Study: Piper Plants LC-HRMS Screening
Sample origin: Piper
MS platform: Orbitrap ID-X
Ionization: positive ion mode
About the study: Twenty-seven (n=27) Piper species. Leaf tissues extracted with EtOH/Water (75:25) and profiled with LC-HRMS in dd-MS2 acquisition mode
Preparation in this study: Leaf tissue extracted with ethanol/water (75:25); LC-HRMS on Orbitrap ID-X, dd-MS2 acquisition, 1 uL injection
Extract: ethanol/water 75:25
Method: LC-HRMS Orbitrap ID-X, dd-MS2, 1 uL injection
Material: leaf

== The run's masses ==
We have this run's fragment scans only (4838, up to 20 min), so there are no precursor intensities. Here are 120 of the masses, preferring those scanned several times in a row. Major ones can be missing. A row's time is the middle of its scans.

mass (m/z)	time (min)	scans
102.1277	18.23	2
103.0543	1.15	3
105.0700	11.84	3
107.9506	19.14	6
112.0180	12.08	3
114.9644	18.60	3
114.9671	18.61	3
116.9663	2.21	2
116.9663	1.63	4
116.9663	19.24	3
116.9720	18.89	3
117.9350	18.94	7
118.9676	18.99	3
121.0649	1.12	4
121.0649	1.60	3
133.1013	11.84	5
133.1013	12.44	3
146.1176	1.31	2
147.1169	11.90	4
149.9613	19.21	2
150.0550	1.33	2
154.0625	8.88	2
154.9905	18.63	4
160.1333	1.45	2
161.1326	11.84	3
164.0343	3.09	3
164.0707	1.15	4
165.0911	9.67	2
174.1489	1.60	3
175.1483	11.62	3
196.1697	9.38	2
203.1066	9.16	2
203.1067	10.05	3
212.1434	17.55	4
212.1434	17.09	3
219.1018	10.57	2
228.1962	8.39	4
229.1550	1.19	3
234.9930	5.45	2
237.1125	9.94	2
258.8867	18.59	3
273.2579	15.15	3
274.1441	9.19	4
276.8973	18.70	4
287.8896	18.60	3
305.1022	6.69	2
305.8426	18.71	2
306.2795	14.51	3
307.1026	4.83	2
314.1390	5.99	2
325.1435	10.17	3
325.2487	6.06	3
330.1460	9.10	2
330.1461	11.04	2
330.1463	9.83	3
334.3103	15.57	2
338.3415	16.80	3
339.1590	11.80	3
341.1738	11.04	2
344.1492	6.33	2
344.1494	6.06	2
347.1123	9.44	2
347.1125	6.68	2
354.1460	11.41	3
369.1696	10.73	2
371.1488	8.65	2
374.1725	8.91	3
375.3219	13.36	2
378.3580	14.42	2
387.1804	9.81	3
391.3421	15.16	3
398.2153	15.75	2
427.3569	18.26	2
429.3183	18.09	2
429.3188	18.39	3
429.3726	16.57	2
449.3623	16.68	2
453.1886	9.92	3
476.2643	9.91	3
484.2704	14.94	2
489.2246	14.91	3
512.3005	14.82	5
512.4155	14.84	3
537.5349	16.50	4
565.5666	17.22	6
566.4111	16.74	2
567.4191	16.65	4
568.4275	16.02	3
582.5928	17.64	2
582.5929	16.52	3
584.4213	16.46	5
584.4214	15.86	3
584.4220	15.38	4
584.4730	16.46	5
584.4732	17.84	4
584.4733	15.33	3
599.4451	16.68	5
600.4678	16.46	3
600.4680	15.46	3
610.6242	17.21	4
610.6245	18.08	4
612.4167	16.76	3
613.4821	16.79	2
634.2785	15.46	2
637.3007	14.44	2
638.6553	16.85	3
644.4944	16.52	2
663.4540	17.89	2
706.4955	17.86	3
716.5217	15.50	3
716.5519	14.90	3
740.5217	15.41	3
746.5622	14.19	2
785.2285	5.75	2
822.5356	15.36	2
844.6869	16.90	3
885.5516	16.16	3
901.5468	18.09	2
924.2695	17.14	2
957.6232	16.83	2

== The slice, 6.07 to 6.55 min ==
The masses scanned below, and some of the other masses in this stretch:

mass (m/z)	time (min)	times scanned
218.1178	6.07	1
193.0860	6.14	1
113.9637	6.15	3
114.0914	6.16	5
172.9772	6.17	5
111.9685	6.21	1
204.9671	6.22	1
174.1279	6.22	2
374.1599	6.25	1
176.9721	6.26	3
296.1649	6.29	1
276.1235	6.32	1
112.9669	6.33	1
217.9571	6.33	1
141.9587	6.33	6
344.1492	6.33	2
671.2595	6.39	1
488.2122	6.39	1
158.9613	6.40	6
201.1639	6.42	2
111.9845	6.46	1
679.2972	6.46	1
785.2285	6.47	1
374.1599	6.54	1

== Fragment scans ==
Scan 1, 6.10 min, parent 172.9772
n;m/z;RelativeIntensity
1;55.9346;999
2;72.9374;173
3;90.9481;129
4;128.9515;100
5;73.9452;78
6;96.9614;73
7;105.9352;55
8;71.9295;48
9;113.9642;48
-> Likely inorganic or metal-containing ion. Estimated probability 0.80.

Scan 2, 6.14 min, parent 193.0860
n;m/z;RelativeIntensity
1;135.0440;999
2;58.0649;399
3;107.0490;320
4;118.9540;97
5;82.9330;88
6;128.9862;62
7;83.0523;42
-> Composition C11H13O3+; not identified further. Estimated probability 1.00.
Assigned peaks: 135.0440 C8H7O2+ loss of C3H6O; 107.0490 C7H7O+ loss of C4H6O2
Candidates for C11H12O3 [M+H]+, with the chance of each: Piperonyl acetone, CC(=O)CCc1ccc2c(c1)OCO2 (0.19); not listed (0.81)

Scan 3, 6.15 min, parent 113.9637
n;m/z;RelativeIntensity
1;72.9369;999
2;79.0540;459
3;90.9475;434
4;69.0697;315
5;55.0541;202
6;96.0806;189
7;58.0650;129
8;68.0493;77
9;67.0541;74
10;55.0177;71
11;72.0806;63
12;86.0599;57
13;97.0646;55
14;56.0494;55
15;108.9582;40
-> Likely iron adduct ion: FeC2H4NO+. This scan alone may not settle the call. Estimated probability 0.95.

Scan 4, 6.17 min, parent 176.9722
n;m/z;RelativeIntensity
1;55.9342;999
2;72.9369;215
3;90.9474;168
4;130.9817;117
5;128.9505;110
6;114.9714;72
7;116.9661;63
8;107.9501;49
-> Likely inorganic or metal-containing ion. Estimated probability 0.80.

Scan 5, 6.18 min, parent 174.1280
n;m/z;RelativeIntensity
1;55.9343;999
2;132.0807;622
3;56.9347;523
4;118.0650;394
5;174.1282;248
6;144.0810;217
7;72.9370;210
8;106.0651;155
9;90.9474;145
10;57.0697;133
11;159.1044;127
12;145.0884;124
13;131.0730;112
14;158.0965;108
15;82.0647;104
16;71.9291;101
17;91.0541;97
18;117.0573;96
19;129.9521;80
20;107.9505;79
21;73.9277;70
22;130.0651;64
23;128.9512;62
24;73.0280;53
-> Likely formula C12H15N ([M+H]+, ion C12H16N+). Estimated probability 0.80.
Assigned peaks: 174.1282 precursor; 159.1044 C11H13N+•; 158.0965 C11H12N+ loss of CH4; 145.0884 C10H11N+•; 144.0810 C10H10N+ loss of C2H6; 132.0807 C9H10N+ loss of C3H6; 131.0730 C9H9N+•; 130.0651 C9H8N+ loss of C3H8; 118.0650 C8H8N+ loss of C4H8; 106.0651 C7H8N+ loss of C5H8; 91.0541 C7H7+ loss of C5H9N; 82.0647 C5H8N+ loss of C7H8; 57.0697 C4H9+
Candidates for C12H15N [M+H]+, with the chance of each: 2,2,4-Trimethyl-1,2-dihydroquinoline, CC1=CC(C)(C)Nc2ccccc21 (0.45); 2,2,3-trimethyl-1H-quinoline, CC1=Cc2ccccc2NC1(C)C (0.06); not listed (0.49)

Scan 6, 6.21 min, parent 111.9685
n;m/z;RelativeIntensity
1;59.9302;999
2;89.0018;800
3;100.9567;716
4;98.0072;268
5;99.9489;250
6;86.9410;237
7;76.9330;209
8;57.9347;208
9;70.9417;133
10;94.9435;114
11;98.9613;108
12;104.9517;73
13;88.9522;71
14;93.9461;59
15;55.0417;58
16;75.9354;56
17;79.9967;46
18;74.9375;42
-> Likely inorganic or metal-containing ion. Estimated probability 0.80.

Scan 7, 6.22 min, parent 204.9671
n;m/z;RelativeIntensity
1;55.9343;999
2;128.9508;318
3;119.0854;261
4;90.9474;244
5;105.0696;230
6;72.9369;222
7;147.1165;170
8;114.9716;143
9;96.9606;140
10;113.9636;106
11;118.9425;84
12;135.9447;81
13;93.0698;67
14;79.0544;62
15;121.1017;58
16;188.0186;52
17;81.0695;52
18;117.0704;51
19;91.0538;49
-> Likely inorganic or metal-containing ion. Estimated probability 0.80.

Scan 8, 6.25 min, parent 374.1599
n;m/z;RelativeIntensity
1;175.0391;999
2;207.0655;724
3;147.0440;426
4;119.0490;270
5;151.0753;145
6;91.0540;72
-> Composition C20H24NO6+; not identified further. Estimated probability 1.00. Class: Cinnamic acids and derivatives.
Assigned peaks: 207.0655 C11H11O4+; 175.0391 C10H7O3+; 151.0753 C9H11O2+; 147.0440 C9H7O2+; 119.0490 C8H7O+; 91.0540 C7H7+

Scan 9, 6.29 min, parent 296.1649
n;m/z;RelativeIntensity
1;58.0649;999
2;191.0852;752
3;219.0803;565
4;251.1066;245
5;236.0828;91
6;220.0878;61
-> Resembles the [M]+ spectrum of Magnoflorine (COc1ccc2c(c1O)-c1c(O)c(OC)cc3c1C(C2)[N+](C)(C)CC3, m/z 342.1700); the precursor differs by -CH2O2. Ion formula C19H22NO2+. The link is tentative.
Assigned peaks: 251.1066 C17H15O2+ loss of C2H7N; 219.0803 C16H11O+; 191.0852 C15H11+; 58.0649 C3H8N+

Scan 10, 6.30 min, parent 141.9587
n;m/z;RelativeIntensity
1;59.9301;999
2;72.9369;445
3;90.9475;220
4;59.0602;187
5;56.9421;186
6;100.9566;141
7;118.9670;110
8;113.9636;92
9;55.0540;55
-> Likely inorganic or metal-containing ion. Estimated probability 0.80.

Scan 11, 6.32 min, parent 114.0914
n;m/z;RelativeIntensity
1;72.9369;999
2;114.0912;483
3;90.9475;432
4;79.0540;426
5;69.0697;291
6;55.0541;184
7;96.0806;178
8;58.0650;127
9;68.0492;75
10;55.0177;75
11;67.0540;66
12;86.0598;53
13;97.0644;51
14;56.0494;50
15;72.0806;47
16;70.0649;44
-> Likely formula C6H11NO ([M+H]+, ion C6H12NO+).

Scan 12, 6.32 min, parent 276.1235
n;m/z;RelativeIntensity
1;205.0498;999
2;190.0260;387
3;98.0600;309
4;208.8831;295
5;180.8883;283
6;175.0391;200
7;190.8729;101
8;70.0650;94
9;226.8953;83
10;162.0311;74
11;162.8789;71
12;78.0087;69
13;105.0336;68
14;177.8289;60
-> Tentatively COc1cc2c(cc1C=CC(=O)N1CCCC1)OCO2 or a related isomer (C15H17NO4, [M+H]+). Estimated probability 0.50.
Assigned peaks: 205.0498 C11H9O4+ loss of C4H9N; 190.0260 C10H6O4+•; 175.0391 C10H7O3+; 105.0336 C7H5O+; 98.0600 C5H8NO+; 70.0650 C4H8N+
Candidates for C15H17NO4 [M+H]+, with the chance of each: COc1cc2c(cc1C=CC(=O)N1CCCC1)OCO2 (0.20); COc1cc(C=CC(=O)N2CCCC2)cc2c1OCO2 (0.05); not listed (0.75)

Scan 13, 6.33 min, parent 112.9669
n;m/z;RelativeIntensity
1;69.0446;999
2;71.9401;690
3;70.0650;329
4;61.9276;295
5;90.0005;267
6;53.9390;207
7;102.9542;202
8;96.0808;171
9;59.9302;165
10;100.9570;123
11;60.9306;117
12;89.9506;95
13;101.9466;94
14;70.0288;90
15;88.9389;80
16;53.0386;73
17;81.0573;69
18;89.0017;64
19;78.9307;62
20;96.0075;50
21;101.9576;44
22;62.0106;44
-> Likely inorganic or metal-containing ion. Estimated probability 0.80.

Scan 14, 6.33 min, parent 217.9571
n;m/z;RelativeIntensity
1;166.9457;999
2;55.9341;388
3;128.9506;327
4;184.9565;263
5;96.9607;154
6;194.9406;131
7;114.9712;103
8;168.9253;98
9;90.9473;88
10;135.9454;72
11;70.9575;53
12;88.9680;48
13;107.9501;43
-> Likely inorganic or metal-containing ion. Estimated probability 0.80.

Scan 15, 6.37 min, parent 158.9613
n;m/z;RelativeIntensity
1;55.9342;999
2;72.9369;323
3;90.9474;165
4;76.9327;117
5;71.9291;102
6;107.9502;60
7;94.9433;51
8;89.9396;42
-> Likely salt cluster ion. Estimated probability 0.80.

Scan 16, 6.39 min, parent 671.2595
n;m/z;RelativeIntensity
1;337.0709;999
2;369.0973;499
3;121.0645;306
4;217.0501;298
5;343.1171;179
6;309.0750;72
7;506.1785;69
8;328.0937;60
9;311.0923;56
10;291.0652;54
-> Likely formula C37H38N2O10 ([M+H]+, ion C37H39N2O10+). Estimated probability 0.99. Class: Aryltetralin lignans.
Assigned peaks: 506.1785 C28H28NO8+; 369.0973 C20H17O7+; 343.1171 C19H19O6+; 337.0709 C19H13O6+; 309.0750 C18H13O5+; 291.0652 C18H11O4+; 217.0501 C12H9O4+; 121.0645 C8H9O+
Candidates for C37H38N2O10 [M+H]+, with the chance of each: COc1cc(C2c3c(cc(OC)c(O)c3OC)C=C(C(=O)NCCc3ccc(O)cc3)C2C(=O)NCCc2ccc(O)cc2)cc(O)c1O (0.10); COc1cc(C2c3c(cc(O)c(O)c3OC)C=C(C(=O)NCCc3ccc(O)cc3)C2C(=O)NCCc2ccc(O)cc2)cc(OC)c1O (in silico) (0.05); COc1cc(C2c3c(cc(OC)c(O)c3O)C=C(C(=O)NCCc3ccc(O)cc3)C2C(=O)NCCc2ccc(O)cc2)cc(OC)c1O (in silico) (0.04); not listed (0.81)

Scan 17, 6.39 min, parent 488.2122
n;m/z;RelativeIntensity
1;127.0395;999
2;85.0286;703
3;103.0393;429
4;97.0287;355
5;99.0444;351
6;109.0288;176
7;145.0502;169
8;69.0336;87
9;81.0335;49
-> Likely formula C22H30O11 ([M+NH4]+, ion C22H34NO11+). Estimated probability 0.97. Class: Saccharolipids.
Assigned peaks: 145.0502 C6H9O4+; 127.0395 C6H7O3+; 109.0288 C6H5O2+; 103.0393 C4H7O3+; 99.0444 C5H7O2+; 97.0287 C5H5O2+; 85.0286 C4H5O2+; 81.0335 C5H5O+; 69.0336 C4H5O+
Candidates for C22H30O11 [M+NH4]+, with the chance of each: C=CCc1ccc(OC2OC(COC(=O)CC(C)(O)CC(=O)O)C(O)C(O)C2O)c(OC)c1 (in silico) (0.15); not listed (0.85)

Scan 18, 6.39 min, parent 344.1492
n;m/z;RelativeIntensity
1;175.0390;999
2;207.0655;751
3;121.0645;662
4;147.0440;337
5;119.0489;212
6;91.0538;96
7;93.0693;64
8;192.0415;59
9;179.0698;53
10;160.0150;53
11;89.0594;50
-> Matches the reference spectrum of N-trans-Sinapoyltyramine. Formula C19H21NO5, ion [M+H]+, structure COc1cc(C=CC(=O)NCCc2ccc(O)cc2)cc(OC)c1O. Class: Phenylpropanoids and polyketides > Cinnamic acids and derivatives.
Assigned peaks: 207.0655 C11H11O4+ from *C(=O)C=Cc1cc(OC)c(O)c(OC)c1; 179.0698 C10H11O3+ from *C=Cc1cc(OC)c(O)c(OC)c1; 175.0390 C10H7O3+; 147.0440 C9H7O2+ coumaroyl acylium; 121.0645 C8H9O+ from *CCc1ccc(O)cc1; 119.0489 C8H7O+; 93.0693 C7H9+; 91.0538 C7H7+ benzyl/tropylium

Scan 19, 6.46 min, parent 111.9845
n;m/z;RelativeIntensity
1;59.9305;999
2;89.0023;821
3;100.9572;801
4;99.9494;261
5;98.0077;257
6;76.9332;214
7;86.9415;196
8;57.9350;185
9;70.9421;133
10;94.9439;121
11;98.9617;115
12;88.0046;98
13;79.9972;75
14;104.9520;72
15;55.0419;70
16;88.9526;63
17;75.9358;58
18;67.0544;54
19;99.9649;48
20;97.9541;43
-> Likely inorganic or metal-containing ion. Estimated probability 0.80.

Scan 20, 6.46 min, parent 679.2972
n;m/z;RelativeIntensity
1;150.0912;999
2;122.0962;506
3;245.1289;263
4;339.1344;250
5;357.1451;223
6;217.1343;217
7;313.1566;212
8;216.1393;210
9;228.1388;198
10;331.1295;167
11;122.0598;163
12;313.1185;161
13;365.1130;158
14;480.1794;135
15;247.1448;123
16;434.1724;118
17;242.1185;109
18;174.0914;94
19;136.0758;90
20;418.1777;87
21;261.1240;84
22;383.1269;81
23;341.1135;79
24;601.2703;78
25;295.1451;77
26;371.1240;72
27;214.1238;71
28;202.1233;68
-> Ion formula probably C35H43N4O10+. The call may need more than this one scan. Estimated probability 0.72.
Assigned peaks: 434.1724 C26H26O6+•; 383.1269 C25H19O4+; 371.1240 C19H19N2O6+; 365.1130 C20H17N2O5+; 357.1451 C19H21N2O5+; 341.1135 C18H17N2O5+; 339.1344 C19H19N2O4+; 331.1295 C17H19N2O5+; 313.1566 C21H19N3+•; 313.1185 C17H17N2O4+; 245.1289 C14H17N2O2+; 228.1388 C15H18NO+; 202.1233 C13H16NO+; 174.0914 C11H12NO+; 150.0912 C9H12NO+; 136.0758 C8H10NO+; 122.0962 C8H12N+; 122.0598 C7H8NO+
Candidates for C35H42N4O10 [M+H]+, with the chance of each: Hv-NCC-1, COC(=O)C1C(=O)c2c([nH]c(Cc3[nH]c(C=O)c(C)c3CCO)c2C)C1c1[nH]c(CC2NC(=O)C(C(O)CO)=C2C)c(C)c1CCC(=O)O (0.36); not listed (0.64)

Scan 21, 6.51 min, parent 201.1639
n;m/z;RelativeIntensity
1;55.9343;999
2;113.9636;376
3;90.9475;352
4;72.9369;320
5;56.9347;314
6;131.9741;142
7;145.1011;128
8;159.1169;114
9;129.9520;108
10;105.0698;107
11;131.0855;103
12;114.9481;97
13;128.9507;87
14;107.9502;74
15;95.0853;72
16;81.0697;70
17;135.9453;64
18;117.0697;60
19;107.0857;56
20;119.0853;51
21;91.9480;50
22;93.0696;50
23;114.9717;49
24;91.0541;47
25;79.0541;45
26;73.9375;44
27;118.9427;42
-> Ion formula probably C15H21+. Much of the strong signal is not assigned to this ion.

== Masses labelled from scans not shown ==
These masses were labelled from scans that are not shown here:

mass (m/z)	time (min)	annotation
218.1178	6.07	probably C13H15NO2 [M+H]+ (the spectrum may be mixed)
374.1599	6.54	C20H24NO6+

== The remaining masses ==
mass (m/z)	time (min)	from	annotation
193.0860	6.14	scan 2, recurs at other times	C11H13O3+ (perhaps background, or a peak's tail)
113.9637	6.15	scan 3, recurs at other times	probably an iron adduct ion (perhaps background, or a peak's tail)
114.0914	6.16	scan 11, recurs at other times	probably C6H11NO [M+H]+ (perhaps background, or a peak's tail)
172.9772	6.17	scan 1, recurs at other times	probably an inorganic or metal-containing ion (perhaps background, or a peak's tail)
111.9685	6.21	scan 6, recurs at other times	probably an inorganic or metal-containing ion (perhaps background, or a peak's tail)
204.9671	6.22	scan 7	probably an inorganic or metal-containing ion
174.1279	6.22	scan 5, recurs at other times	probably C12H15N [M+H]+ (perhaps background, or a peak's tail)
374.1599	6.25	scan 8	C20H24NO6+
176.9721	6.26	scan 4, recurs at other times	probably an inorganic or metal-containing ion (perhaps background, or a peak's tail)
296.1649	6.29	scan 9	C19H22NO2+
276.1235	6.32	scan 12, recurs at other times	tentatively COc1cc2c(cc1C=CC(=O)N1CCCC1)OCO2 or an isomer, C15H17NO4 [M+H]+ (perhaps background, or a peak's tail)
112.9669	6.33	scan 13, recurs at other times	probably an inorganic or metal-containing ion (perhaps background, or a peak's tail)
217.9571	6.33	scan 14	probably an inorganic or metal-containing ion
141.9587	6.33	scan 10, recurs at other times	probably an inorganic or metal-containing ion (perhaps background, or a peak's tail)
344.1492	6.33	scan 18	putatively N-trans-Sinapoyltyramine, C19H21NO5 [M+H]+
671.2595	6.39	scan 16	probably C37H38N2O10 [M+H]+
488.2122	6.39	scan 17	probably C22H30O11 [M+NH4]+
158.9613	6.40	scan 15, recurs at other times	probably a salt cluster ion (perhaps background, or a peak's tail)
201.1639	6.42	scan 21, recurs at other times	tentatively C15H21+ (the spectrum may be mixed) (perhaps background, or a peak's tail)
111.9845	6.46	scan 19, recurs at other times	probably an inorganic or metal-containing ion (perhaps background, or a peak's tail)
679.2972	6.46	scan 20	tentatively C35H43N4O10+
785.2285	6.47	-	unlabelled